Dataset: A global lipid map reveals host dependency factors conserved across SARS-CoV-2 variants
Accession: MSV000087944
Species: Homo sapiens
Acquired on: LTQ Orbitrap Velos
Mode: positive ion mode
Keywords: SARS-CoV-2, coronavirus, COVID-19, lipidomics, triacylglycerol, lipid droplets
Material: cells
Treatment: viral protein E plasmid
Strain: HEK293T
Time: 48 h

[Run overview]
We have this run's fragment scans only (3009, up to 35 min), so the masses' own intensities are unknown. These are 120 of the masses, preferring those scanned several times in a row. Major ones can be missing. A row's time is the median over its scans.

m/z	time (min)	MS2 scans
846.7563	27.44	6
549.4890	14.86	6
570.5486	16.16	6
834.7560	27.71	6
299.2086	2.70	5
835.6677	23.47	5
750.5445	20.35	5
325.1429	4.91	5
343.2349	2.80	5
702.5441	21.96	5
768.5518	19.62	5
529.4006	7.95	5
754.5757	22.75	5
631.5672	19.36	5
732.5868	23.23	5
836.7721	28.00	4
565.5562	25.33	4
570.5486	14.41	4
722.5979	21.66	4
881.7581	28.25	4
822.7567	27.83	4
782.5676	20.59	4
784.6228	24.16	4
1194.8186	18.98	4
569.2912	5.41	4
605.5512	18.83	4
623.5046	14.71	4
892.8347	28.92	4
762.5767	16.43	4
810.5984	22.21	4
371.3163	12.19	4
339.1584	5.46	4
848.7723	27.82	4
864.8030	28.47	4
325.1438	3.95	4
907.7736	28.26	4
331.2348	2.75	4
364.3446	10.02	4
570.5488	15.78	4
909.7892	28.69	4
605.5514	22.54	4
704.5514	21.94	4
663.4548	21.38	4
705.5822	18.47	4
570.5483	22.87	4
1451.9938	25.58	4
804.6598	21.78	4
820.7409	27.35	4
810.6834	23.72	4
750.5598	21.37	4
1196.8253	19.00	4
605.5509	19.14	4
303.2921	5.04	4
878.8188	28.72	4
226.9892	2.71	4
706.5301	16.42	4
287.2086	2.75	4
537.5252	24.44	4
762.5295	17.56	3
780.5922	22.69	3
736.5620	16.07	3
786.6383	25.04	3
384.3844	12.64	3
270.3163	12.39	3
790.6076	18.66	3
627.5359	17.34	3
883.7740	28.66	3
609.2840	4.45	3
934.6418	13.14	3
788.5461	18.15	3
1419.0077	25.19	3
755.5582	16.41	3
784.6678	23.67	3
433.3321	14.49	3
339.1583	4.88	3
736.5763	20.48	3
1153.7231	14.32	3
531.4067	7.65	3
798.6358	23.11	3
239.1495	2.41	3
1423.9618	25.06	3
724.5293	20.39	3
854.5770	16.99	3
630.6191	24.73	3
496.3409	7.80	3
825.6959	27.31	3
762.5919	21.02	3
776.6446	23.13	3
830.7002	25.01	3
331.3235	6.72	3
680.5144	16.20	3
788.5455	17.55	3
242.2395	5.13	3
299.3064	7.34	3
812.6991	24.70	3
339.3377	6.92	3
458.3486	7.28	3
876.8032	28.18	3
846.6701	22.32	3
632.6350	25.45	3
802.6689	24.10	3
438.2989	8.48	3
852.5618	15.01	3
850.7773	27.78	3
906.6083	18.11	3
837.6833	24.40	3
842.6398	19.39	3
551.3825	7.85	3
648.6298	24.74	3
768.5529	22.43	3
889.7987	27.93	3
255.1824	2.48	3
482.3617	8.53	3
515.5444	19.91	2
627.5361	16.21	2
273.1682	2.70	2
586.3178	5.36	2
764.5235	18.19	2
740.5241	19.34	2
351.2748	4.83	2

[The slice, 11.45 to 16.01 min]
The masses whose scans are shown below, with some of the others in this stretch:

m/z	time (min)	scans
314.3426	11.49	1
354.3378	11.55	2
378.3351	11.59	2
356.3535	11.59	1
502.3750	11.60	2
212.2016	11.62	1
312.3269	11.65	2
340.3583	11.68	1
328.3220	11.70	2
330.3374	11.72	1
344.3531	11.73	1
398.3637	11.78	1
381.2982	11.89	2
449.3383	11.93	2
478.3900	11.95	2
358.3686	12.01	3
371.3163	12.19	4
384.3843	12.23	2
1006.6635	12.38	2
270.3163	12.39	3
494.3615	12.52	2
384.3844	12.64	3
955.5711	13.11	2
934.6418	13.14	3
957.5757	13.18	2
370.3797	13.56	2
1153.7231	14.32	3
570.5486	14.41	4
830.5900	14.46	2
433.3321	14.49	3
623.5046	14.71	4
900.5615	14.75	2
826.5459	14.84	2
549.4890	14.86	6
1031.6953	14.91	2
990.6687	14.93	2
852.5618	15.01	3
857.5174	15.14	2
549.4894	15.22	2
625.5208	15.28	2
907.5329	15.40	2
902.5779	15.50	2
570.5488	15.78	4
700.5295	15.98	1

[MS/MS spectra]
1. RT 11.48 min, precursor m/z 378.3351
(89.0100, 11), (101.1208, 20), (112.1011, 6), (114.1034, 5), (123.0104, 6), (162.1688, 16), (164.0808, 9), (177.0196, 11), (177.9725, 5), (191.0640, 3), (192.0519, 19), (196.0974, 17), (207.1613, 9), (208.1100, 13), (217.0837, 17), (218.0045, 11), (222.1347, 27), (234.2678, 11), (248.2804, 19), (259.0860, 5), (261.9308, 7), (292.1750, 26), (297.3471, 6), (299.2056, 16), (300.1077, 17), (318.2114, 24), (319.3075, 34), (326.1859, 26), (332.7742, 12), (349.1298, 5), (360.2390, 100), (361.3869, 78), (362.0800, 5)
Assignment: Tentative composition C22H45NNaO2+. This ion alone may not settle the call. Some main peaks are unassigned, so the spectrum may be mixed.

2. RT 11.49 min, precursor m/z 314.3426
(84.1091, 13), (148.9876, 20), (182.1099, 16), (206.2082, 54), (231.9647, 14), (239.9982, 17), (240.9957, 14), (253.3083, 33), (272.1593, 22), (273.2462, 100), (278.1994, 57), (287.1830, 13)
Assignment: Tentative composition C20H44NO+. A better scan would help confirm this. Some main peaks are unassigned, so the spectrum may be mixed.

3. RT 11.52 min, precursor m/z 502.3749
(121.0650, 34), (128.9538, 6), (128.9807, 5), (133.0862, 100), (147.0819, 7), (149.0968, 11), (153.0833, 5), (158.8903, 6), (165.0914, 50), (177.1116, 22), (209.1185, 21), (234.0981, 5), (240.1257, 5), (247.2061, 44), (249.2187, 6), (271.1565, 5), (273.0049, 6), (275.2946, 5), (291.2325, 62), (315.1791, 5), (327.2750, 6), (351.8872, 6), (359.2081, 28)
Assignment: Tentatively CCCCCCCCCc1ccc(OCCOCCOCCOCCOCCOCCO)cc1 or a related isomer (C27H48O7, [M+NH4]+). Class: Benzene and substituted derivatives.
Candidates for C27H48O7 [M+NH4]+, with the chance of each:
  CCCCCCCCCc1ccc(OCCOCCOCCOCCOCCOCCO)cc1: 0.37
  CCCCCCC(C)(C)c1ccc(OCCOCCOCCOCCOCCOCCO)cc1: 0.29
  CCC(C)CCC(CC)c1ccc(OCCOCCOCCOCCOCCOCCO)cc1: 0.04
  none of these: 0.30

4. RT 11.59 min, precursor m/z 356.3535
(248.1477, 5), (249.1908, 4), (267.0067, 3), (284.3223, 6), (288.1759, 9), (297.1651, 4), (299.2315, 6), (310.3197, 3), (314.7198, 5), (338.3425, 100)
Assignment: Composition C22H46NO2+; not identified further.

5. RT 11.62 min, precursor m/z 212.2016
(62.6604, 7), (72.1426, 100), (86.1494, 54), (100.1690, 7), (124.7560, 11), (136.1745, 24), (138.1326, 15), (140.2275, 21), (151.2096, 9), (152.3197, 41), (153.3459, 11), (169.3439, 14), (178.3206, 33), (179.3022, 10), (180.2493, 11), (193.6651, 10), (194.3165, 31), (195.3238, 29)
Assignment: Tentative composition C13H26NO+. A better scan would help confirm this. Some main peaks are unassigned, so the spectrum may be mixed.

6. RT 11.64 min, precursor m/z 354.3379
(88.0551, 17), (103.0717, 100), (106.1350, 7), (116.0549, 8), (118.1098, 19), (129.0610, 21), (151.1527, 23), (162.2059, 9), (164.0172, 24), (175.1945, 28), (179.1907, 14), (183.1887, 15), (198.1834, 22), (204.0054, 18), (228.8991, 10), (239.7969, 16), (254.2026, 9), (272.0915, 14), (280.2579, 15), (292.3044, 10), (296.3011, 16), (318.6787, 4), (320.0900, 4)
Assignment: Tentative composition C22H44NO2+. A better scan would help confirm this. Some main peaks are unassigned, so the spectrum may be mixed.

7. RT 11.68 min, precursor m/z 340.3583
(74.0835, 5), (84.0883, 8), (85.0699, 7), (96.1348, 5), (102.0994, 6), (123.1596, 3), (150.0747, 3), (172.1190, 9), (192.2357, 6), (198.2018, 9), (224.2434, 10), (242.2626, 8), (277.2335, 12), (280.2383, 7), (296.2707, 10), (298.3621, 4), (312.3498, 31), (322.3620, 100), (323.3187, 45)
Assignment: Tentative composition C22H46NO+. A better scan would help confirm this. Some main peaks are unassigned, so the spectrum may be mixed.

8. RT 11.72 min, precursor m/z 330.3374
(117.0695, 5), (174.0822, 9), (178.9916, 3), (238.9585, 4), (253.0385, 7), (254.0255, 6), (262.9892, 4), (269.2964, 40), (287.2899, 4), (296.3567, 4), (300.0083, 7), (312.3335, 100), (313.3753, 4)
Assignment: Tentative composition C20H44NO2+. Some main peaks are unassigned, so the spectrum may be mixed.

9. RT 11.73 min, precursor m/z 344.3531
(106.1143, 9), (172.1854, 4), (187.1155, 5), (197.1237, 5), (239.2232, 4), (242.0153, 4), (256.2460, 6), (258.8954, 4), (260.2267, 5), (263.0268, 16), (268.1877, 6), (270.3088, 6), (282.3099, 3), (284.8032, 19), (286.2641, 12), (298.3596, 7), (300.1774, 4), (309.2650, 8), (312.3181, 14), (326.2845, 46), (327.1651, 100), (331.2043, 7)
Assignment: Tentative composition C21H46NO2+. Some main peaks are unassigned, so the spectrum may be mixed.

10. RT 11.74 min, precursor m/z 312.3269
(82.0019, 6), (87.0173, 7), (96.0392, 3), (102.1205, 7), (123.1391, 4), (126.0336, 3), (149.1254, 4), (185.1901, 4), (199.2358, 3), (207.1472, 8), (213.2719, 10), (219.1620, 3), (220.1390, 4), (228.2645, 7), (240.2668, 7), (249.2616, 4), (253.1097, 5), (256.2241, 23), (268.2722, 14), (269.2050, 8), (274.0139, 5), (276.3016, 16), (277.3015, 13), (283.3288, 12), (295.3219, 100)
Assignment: Tentative composition C20H42NO+. A better scan would help confirm this.

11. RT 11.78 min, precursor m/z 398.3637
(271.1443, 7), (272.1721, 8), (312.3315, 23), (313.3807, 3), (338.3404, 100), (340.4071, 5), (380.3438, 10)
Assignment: Tentative composition C24H48NO3+. A better scan would help confirm this.

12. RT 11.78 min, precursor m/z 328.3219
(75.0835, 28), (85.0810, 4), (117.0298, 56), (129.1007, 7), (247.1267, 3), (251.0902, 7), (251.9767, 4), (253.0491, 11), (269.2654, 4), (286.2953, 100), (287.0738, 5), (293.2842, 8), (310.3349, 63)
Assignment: Tentative composition C20H42NO2+. Some main peaks are unassigned, so the spectrum may be mixed.

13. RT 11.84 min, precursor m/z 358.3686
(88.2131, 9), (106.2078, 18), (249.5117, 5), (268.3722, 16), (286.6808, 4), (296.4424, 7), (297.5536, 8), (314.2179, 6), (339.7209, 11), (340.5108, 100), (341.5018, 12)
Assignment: Tentative composition C22H48NO2+. A better scan would help confirm this.

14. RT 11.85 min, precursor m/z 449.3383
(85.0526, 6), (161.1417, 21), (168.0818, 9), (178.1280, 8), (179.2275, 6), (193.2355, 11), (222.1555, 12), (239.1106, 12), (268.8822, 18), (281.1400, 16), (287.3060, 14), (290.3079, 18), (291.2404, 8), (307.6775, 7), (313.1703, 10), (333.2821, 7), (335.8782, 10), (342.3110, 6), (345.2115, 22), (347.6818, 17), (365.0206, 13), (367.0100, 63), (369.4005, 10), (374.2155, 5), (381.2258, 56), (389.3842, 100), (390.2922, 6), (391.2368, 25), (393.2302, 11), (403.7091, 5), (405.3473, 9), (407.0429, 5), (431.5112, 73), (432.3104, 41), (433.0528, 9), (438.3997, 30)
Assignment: Tentative composition C26H45N2O4+. Some main peaks are unassigned, so the spectrum may be mixed.

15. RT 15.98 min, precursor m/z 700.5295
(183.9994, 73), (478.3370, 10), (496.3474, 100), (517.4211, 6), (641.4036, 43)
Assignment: Tentative composition C39H75NO7P+. A better scan would help confirm this.

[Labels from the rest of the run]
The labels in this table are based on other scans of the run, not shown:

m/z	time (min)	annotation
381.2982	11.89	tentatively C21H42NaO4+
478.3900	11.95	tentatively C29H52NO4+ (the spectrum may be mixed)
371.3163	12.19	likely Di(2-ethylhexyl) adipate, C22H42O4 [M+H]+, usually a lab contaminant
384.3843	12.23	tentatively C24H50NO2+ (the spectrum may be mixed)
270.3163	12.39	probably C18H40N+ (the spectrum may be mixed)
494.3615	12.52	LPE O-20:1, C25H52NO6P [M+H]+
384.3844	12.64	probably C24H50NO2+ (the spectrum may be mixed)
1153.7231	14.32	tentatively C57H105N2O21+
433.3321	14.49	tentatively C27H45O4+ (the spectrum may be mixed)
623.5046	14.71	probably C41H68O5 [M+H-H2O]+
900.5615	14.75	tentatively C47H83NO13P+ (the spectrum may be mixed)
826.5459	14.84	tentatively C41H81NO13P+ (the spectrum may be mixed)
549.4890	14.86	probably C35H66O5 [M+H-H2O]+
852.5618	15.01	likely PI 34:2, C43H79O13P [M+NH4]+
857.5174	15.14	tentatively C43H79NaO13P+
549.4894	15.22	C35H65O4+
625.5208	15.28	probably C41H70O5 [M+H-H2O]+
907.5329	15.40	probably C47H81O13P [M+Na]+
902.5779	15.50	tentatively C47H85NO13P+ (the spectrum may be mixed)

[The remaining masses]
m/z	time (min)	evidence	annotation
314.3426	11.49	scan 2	tentatively C20H44NO+ (the spectrum may be mixed)
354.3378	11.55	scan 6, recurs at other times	tentatively C22H44NO2+ (the spectrum may be mixed) (perhaps background, or a peak's tail)
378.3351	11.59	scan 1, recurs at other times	tentatively C22H45NNaO2+ (the spectrum may be mixed) (perhaps background, or a peak's tail)
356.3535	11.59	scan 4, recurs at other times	C22H46NO2+ (perhaps background, or a peak's tail)
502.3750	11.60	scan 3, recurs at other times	tentatively CCCCCCCCCc1ccc(OCCOCCOCCOCCOCCOCCO)cc1 or an isomer, C27H48O7 [M+NH4]+, usually a lab contaminant (perhaps background, or a peak's tail)
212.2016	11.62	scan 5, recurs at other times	tentatively C13H26NO+ (the spectrum may be mixed) (perhaps background, or a peak's tail)
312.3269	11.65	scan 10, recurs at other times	tentatively C20H42NO+ (perhaps background, or a peak's tail)
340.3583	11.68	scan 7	tentatively C22H46NO+ (the spectrum may be mixed)
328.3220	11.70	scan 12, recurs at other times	tentatively C20H42NO2+ (the spectrum may be mixed) (perhaps background, or a peak's tail)
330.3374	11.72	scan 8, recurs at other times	tentatively C20H44NO2+ (the spectrum may be mixed) (perhaps background, or a peak's tail)
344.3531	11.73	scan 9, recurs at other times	tentatively C21H46NO2+ (the spectrum may be mixed) (perhaps background, or a peak's tail)
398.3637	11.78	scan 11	tentatively C24H48NO3+
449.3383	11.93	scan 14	tentatively C26H45N2O4+ (the spectrum may be mixed)
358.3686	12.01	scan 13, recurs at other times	tentatively C22H48NO2+ (perhaps background, or a peak's tail)
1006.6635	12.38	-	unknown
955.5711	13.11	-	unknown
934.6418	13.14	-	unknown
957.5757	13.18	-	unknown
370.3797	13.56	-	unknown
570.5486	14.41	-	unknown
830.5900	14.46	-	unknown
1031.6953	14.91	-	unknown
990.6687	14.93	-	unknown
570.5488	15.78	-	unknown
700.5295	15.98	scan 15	tentatively C39H75NO7P+